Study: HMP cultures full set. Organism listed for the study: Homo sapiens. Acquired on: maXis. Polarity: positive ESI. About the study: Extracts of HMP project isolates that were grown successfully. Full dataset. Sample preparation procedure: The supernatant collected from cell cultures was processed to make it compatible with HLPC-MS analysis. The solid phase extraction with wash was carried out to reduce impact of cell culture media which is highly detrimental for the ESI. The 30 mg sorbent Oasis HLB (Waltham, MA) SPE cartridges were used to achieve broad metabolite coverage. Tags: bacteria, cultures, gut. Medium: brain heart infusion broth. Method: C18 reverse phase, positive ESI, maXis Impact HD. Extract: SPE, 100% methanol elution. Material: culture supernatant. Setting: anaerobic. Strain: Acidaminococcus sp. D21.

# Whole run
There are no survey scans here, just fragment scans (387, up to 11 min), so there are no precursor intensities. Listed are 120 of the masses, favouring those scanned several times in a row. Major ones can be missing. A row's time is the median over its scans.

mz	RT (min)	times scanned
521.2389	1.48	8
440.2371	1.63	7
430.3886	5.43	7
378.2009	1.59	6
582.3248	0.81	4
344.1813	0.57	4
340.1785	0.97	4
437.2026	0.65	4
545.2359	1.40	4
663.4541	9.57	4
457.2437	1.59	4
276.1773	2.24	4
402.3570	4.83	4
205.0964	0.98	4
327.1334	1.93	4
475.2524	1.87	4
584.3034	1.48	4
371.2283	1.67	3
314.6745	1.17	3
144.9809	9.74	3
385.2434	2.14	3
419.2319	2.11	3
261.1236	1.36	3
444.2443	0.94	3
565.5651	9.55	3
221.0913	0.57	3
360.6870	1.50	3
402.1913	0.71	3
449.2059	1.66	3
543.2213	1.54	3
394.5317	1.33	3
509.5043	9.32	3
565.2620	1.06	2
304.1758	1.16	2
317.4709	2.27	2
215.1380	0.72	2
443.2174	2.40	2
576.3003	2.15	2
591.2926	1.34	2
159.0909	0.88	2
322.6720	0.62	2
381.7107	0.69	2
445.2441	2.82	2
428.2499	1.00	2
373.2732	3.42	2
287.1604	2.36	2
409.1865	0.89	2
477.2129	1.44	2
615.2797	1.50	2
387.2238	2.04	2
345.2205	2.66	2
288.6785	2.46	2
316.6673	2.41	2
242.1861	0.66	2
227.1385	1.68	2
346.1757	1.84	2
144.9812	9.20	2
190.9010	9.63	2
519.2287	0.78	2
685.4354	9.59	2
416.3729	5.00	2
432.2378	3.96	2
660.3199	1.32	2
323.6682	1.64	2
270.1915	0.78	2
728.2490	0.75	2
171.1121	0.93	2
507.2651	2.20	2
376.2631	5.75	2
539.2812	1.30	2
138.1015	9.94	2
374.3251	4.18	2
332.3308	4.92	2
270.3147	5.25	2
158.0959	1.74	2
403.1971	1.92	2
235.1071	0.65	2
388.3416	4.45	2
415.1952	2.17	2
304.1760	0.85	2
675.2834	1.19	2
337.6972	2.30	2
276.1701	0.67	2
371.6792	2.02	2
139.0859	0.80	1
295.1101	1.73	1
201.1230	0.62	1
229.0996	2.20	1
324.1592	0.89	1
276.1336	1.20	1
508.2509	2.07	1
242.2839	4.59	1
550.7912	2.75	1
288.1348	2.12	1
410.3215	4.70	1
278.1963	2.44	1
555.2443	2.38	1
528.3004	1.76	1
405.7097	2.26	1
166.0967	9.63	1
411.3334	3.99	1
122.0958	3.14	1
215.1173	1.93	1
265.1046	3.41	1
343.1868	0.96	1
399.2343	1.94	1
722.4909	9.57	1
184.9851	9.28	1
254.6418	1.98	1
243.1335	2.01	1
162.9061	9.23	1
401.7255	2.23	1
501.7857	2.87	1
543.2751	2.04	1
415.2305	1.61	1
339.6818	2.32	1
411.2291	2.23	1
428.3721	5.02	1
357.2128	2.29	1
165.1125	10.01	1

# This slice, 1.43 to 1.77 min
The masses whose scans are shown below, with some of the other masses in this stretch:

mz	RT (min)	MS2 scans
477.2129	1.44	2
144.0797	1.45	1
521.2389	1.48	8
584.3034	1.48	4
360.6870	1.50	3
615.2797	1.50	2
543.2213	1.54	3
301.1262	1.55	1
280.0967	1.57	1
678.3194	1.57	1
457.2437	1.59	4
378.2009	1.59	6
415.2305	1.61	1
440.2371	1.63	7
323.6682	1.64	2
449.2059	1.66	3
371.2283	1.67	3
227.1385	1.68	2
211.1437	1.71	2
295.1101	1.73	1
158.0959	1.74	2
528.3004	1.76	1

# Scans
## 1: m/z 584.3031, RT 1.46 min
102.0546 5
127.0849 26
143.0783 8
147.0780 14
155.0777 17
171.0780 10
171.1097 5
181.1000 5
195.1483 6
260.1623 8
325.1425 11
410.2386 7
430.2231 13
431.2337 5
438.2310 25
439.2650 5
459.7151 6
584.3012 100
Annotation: C25H42N7O9+; most likely C25H41N7O9 as [M+H]+. No structure assigned. Confidence 0.90. Likely class: Polypeptides. This scan alone may not settle the call.
Peak formulas, by exact mass: 102.0546 C4H8NO2+ | 147.0780 C8H9N3+• | 171.0780 C10H9N3+• | 181.1000 C14H13+ | 195.1483 C11H19N2O+ | 584.3012 C25H42N7O9+ precursor

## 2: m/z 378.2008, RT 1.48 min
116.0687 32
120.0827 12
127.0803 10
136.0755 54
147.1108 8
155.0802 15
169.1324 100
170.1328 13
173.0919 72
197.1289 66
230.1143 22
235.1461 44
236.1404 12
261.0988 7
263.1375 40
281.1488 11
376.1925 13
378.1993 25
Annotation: C19H28N3O5+; most likely C19H27N3O5 as [M+H]+. No structure assigned. Confidence 0.93.
Peak formulas, by exact mass: 136.0755 C8H10NO+ | 155.0802 C7H11N2O2+ | 169.1324 C9H17N2O+ | 173.0919 C7H13N2O3+ | 197.1289 C10H17N2O2+ | 235.1461 C18H19+ | 263.1375 C14H19N2O3+ | 281.1488 C14H21N2O4+ (C5H7NO lost)
Possible structures for C19H27N3O5 [M+H]+ (probability): Val-Tyr-Pro, CC(C)C(N)C(=O)NC(Cc1ccc(O)cc1)C(=O)N1CCCC1C(=O)O, p=0.10 | other, p=0.90

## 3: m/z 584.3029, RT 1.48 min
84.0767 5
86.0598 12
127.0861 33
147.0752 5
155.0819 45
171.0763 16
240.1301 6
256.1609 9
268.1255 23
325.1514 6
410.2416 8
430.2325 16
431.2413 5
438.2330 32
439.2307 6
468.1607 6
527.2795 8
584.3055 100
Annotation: C25H42N7O9+; most likely C25H41N7O9 as [M+H]+. No structure assigned. This scan alone may not settle the call. Confidence 0.75.
Peak formulas, by exact mass: 86.0598 C4H8NO+ | 127.0861 C6H11N2O+ | 147.0752 C5H11N2O3+ | 155.0819 C7H11N2O2+ | 171.0763 C7H11N2O3+ | 240.1301 C6H18N5O5+ | 256.1609 C7H22N5O5+ | 268.1255 C7H18N5O6+ | 430.2325 C23H32N3O5+ | 438.2330 C20H32N5O6+ | 468.1607 C18H24N6O9+• | 527.2795 C23H39N6O8+ (C2H3NO lost) | 584.3055 C25H42N7O9+ precursor

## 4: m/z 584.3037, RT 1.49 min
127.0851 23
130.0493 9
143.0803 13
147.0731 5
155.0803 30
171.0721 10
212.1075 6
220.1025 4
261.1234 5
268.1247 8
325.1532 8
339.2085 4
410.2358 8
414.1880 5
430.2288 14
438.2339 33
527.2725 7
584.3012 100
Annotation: C25H42N7O9+; most likely C25H41N7O9 as [M+H]+. No structure assigned. This scan alone may not settle the call. Confidence 0.75.
Peak formulas, by exact mass: 130.0493 C5H8NO3+ | 143.0803 C6H11N2O2+ | 155.0803 C7H11N2O2+ | 212.1075 C14H14NO+ | 220.1025 C6H14N5O4+ | 261.1234 C14H17N2O3+ | 268.1247 C7H18N5O6+ | 325.1532 C16H23NO6+• | 430.2288 C18H32N5O7+ | 438.2339 C20H32N5O6+ | 527.2725 C24H39N4O9+ (CH3N3 lost) | 584.3012 C25H42N7O9+ precursor

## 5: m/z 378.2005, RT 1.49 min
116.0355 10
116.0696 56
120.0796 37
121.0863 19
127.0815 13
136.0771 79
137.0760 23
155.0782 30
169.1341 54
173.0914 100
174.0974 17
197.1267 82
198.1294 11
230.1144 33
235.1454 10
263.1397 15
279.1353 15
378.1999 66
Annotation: C19H28N3O5+; most likely C19H27N3O5 as [M+H]+. No structure assigned. This scan alone may not settle the call. Confidence 0.77.
Peak formulas, by exact mass: 116.0696 C5H10NO2+ | 120.0796 C8H10N+ | 121.0863 C5H13O3+ | 169.1341 C9H17N2O+ | 173.0914 C7H13N2O3+ | 197.1267 C10H17N2O2+ | 263.1397 C14H19N2O3+ | 378.1999 C19H28N3O5+ precursor
Possible structures for C19H27N3O5 [M+H]+ (probability): Val-Tyr-Pro, CC(C)C(N)C(=O)NC(Cc1ccc(O)cc1)C(=O)N1CCCC1C(=O)O, p=0.27 | Tyr-Val-Pro, CC(C)C(NC(=O)C(N)Cc1ccc(O)cc1)C(=O)N1CCCC1C(=O)O, p=0.17 | other, p=0.56

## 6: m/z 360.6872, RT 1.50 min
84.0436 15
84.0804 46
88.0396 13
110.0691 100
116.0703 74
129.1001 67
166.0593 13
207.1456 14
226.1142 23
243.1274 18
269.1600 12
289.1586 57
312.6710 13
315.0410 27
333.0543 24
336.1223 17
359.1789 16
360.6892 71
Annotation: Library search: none. No formula scored well. By mass alone: 116.0703 C5H10NO2+, 88.0396 C3H6NO2+, 84.0804 C5H10N+. Commonly read as 84.0804 (lysine or pipecolate immonium), though other structures fit.

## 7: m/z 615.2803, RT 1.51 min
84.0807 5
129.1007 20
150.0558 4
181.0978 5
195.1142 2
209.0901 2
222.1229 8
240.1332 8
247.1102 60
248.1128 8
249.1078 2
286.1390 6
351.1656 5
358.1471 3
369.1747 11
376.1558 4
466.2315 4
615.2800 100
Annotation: C26H43N6O9S+; most likely C26H42N6O9S as [M+H]+. No structure assigned. Confidence 0.93. Likely class: Polypeptides.
Peak formulas, by exact mass: 84.0807 C5H10N+ | 181.0978 C9H13N2O2+ | 222.1229 C11H16N3O2+ | 240.1332 C11H18N3O3+ | 286.1390 C12H20N3O5+ | 615.2800 C26H43N6O9S+ precursor
Possible structures for C26H42N6O9S [M+H]+ (probability): CSCCC(NC(=O)C1CCCN1C(=O)C(CCC(=O)O)NC(=O)C(CCCCN)NC(=O)C1CCC(=O)N1)C(=O)O (in silico), p=0.23 | other, p=0.77

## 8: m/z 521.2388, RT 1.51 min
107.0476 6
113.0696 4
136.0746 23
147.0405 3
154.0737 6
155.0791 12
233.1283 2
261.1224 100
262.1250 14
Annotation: Ion formula C28H33N4O6+; adduct and structure open. Confidence 1.00. Likely class: Carboxylic acids and derivatives.
Peak formulas, by exact mass: 136.0746 C8H10NO+ | 261.1224 C14H17N2O3+

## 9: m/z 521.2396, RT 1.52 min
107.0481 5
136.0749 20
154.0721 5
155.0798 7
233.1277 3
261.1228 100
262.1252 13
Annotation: Ion formula C28H33N4O6+; adduct and structure open. Confidence 1.00. Likely class: Carboxylic acids and derivatives.
Peak formulas, by exact mass: 107.0481 C7H7O+ | 136.0749 C8H10NO+ | 155.0798 C7H11N2O2+ | 261.1228 C14H17N2O3+

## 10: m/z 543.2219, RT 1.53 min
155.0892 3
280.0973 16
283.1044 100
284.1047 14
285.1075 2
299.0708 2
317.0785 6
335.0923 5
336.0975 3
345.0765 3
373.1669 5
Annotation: Ion formula C28H32N4NaO6+; adduct and structure open. Confidence 0.98. Likely class: Carboxylic acids and derivatives.
Peak formulas, by exact mass: 280.0973 C17H14NO3+ | 335.0923 C20H15O5+

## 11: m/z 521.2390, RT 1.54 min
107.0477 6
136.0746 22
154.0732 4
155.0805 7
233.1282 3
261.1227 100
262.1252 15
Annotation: Ion formula C28H33N4O6+; adduct and structure open. Confidence 1.00. Likely class: Carboxylic acids and derivatives.
Peak formulas, by exact mass: 136.0746 C8H10NO+ | 155.0805 C7H11N2O2+ | 261.1227 C14H17N2O3+

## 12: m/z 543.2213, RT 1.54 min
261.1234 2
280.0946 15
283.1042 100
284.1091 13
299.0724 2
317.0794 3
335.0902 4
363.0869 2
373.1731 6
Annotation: Ion formula C28H32N4NaO6+; adduct and structure open. Confidence 0.98. Likely class: Carboxylic acids and derivatives.

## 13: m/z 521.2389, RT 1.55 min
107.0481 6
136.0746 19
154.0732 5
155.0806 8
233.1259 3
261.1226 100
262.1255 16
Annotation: Ion formula C28H33N4O6+; adduct and structure open. Confidence 1.00. Likely class: Carboxylic acids and derivatives.
Peak formulas, by exact mass: 107.0481 C7H7O+ | 136.0746 C8H10NO+ | 155.0806 C7H11N2O2+ | 261.1226 C14H17N2O3+

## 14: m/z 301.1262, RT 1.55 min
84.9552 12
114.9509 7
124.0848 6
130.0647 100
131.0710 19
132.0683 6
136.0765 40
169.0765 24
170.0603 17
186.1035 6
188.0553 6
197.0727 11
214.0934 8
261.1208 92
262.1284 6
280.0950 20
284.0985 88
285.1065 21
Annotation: C13H18N4NaO3+; most likely C13H18N4O3 as [M+Na]+. No structure assigned. This scan alone may not settle the call. Confidence 0.73.
Peak formulas, by exact mass: 124.0848 C4H11N3Na+ | 130.0647 C9H8N+ | 136.0765 C8H10NO+ | 169.0765 C11H9N2+ | 170.0603 C11H8NO+ | 186.1035 C11H12N3+ | 214.0934 C10H13N3NaO+ (C3H5NO2 lost) | 261.1208 C12H18N2NaO3+ (CN2 lost) | 284.0985 C13H15N3NaO3+ (NH3 lost) | 285.1065 C13H16N3NaO3+•
Possible structures for C13H18N4O3 [M+Na]+ (probability): Pentoxifylline, CC(=O)CCCCn1c(=O)c2c(ncn2C)n(C)c1=O, p=0.15 | other, p=0.85

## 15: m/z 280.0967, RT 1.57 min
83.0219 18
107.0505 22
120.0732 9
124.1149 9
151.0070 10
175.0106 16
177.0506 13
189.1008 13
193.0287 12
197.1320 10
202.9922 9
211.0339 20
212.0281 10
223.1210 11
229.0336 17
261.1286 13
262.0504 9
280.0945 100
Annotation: Best ion formula, uncertain: C17H14NO3+. Possibly formed in the source. Much of the strong signal is not assigned to this ion.

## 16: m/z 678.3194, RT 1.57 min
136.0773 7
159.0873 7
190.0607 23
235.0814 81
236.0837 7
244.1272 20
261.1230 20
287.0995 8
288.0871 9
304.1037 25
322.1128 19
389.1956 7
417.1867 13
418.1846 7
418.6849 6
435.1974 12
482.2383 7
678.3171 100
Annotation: Best ion formula, uncertain: C29H44N9O10+. This scan alone may not settle the call. Confidence 0.77.
Peak formulas, by exact mass: 159.0873 C5H11N4O2+ | 190.0607 C9H8N3O2+ | 261.1230 C14H17N2O3+ | 678.3171 C29H44N9O10+ precursor

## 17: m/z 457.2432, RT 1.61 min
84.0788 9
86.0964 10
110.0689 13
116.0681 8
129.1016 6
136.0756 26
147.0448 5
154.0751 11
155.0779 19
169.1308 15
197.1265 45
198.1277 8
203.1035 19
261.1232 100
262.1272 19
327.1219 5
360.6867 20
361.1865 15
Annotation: Tentatively Mabetailiamide, CC(C)C1NC(=O)C2CCCN2C(=O)C(Cc2ccc(O)cc2)NC(=O)C2CCCN2C1=O or a related isomer (C24H32N4O5, [M+H]+). Confidence 0.52. Likely class: Carboxylic acids and derivatives.
Peak formulas, by exact mass: 86.0964 C5H12N+ | 129.1016 C6H13N2O+ | 136.0756 C8H10NO+ | 147.0448 C9H7O2+ | 197.1265 C10H17N2O2+ | 203.1035 C8H15N2O4+ | 261.1232 C14H17N2O3+ | 327.1219 C19H19O5+ | 361.1865 C18H25N4O4+ (C6H8O lost)

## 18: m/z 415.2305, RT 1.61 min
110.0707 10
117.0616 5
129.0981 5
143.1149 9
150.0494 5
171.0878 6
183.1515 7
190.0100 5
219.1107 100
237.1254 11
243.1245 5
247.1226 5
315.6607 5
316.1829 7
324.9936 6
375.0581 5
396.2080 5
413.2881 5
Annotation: Best ion formula, uncertain: C20H32N4NaO4+. Another ion of the same compound would help confirm this. Confidence 0.83.
Peak formulas, by exact mass: 110.0707 C5H8N3+ | 150.0494 C3H8N3O4+ | 190.0100 C7H5NNaO4+ | 247.1226 C17H15N2+

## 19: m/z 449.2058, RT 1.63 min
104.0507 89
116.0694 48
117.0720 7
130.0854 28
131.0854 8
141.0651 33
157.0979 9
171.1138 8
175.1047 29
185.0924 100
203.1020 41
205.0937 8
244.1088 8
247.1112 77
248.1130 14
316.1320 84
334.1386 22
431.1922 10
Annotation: Tentatively CSCCC(NC(=O)C(NC(=O)C(N)C(C)O)C(C)O)C(=O)N1CCCC1C(=O)O or a related isomer (C18H32N4O7S, [M+H]+). Confidence 0.55. Likely class: Carboxylic acids and derivatives.
Peak formulas, by exact mass: 116.0694 C5H10NO2+ | 130.0854 C6H12NO2+ | 131.0854 C10H11+ | 141.0651 C6H9N2O2+ | 157.0979 C7H13N2O2+ | 185.0924 C8H13N2O3+ | 203.1020 C8H15N2O4+ | 247.1112 C10H19N2O3S+ | 316.1320 C13H22N3O4S+ | 334.1386 C16H20N3O5+ | 431.1922 C18H31N4O6S+ (H2O lost)

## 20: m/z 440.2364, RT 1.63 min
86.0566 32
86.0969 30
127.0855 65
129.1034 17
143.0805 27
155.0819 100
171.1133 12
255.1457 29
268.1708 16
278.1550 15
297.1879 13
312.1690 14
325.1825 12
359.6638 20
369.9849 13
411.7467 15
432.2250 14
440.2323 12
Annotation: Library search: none. No formula scored well. By mass alone: 86.0969 C5H12N+. Commonly read as 86.0969 (leucine or isoleucine immonium), though other structures fit.

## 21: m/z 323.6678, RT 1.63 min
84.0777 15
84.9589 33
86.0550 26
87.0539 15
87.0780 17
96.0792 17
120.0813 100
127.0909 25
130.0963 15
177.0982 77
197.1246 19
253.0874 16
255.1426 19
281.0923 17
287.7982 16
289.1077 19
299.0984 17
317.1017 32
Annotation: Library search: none. No formula scored well. By mass alone: 120.0813 C8H10N+, 87.0539 C3H7N2O+. Commonly read as 120.0813 (phenylalanine immonium), though other structures fit.

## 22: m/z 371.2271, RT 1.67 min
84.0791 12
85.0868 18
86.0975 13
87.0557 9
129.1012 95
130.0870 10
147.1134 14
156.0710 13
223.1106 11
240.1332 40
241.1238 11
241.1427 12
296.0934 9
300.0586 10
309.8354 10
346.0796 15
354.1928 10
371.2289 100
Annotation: Best ion formula, uncertain: C17H31N4O5+. This scan alone may not settle the call. Confidence 0.81.
Peak formulas, by exact mass: 87.0557 C3H7N2O+ | 129.1012 C6H13N2O+ | 130.0870 C6H12NO2+ | 147.1134 C6H15N2O2+ | 240.1332 C11H18N3O3+ | 371.2289 C17H31N4O5+ precursor

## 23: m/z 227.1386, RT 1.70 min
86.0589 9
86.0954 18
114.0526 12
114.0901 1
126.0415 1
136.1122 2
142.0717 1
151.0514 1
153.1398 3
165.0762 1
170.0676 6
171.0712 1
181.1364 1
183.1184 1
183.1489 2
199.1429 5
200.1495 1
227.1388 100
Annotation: C11H19N2O3+; most likely C11H18N2O3 as [M+H]+. No structure assigned. Confidence 0.96. Likely class: Carboxylic acids and derivatives.
Peak formulas, by exact mass: 86.0589 C4H8NO+ | 86.0954 C5H12N+ | 114.0901 C6H12NO+ | 136.1122 C9H14N+ (C2H5NO3 lost) | 170.0676 C7H10N2O3+• | 183.1489 C10H19N2O+ (CO2 lost) | 199.1429 C10H19N2O2+ (CO lost) | 227.1388 C11H19N2O3+ precursor
Possible structures for C11H18N2O3 [M+H]+ (probability): CCC(C)C1NC(=O)C2CC(O)CN2C1=O, p=0.08 | cyclo(L-Leu-L-4-Hyp), CC(C)CC1NC(=O)C2CC(O)CN2C1=O, p=0.06 | other, p=0.86

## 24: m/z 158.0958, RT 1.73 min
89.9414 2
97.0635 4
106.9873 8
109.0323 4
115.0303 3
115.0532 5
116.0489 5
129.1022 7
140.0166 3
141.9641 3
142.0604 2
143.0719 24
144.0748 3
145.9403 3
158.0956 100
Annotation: C11H12N+; most likely C11H11N as [M+H]+. No structure assigned.

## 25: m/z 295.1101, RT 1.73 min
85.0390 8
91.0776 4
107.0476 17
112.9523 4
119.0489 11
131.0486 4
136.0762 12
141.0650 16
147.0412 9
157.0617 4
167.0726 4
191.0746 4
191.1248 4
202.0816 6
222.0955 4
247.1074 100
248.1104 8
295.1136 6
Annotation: Best ion formula, uncertain: C14H19N2O3S+. Confidence 0.58.
Peak formulas, by exact mass: 85.0390 C3H5N2O+ | 107.0476 C7H7O+ | 119.0489 C8H7O+ | 136.0762 C8H10NO+ | 141.0650 C6H9N2O2+ | 191.0746 C8H15O3S+ | 247.1074 C13H15N2O3+ (CH4S lost) | 295.1136 C14H19N2O3S+ precursor
Possible structures for C14H18N2O3S [M+H]+ (probability): CSCCC1NC(=O)C(Cc2ccc(O)cc2)NC1=O, p=0.38 | other, p=0.62

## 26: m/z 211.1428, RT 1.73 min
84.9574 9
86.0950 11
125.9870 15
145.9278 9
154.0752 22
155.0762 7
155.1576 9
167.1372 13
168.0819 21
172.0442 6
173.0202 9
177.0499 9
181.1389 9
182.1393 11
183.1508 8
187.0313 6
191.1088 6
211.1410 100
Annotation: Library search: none. No formula scored well. By mass alone: 86.0950 C5H12N+. Commonly read as 86.0950 (leucine or isoleucine immonium), though other structures fit.

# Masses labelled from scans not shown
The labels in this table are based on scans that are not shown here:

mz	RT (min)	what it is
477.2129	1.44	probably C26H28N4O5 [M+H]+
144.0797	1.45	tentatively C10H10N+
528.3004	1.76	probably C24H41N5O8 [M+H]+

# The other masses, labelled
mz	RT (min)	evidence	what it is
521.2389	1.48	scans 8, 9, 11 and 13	C28H33N4O6+
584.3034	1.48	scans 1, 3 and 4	probably C25H41N7O9 [M+H]+
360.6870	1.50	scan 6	unlabelled
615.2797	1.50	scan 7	probably C26H42N6O9S [M+H]+
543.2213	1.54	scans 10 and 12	C28H32N4NaO6+
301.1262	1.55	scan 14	probably C13H18N4O3 [M+Na]+
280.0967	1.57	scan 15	tentatively C17H14NO3+ (the spectrum may be mixed)
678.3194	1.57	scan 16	tentatively C29H44N9O10+
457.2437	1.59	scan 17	tentatively Mabetailiamide or an isomer, C24H32N4O5 [M+H]+
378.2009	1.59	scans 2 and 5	probably C19H27N3O5 [M+H]+
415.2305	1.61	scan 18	tentatively C20H32N4NaO4+
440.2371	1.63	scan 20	unlabelled
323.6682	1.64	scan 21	unlabelled
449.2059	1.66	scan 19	tentatively CSCCC(NC(=O)C(NC(=O)C(N)C(C)O)C(C)O)C(=O)N1CCCC1C(=O)O or an isomer, C18H32N4O7S [M+H]+
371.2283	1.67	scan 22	tentatively C17H31N4O5+
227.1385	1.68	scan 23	probably C11H18N2O3 [M+H]+
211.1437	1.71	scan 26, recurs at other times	unlabelled (perhaps background, or a peak's tail)
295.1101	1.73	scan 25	tentatively C14H19N2O3S+
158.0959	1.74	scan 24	probably C11H11N [M+H]+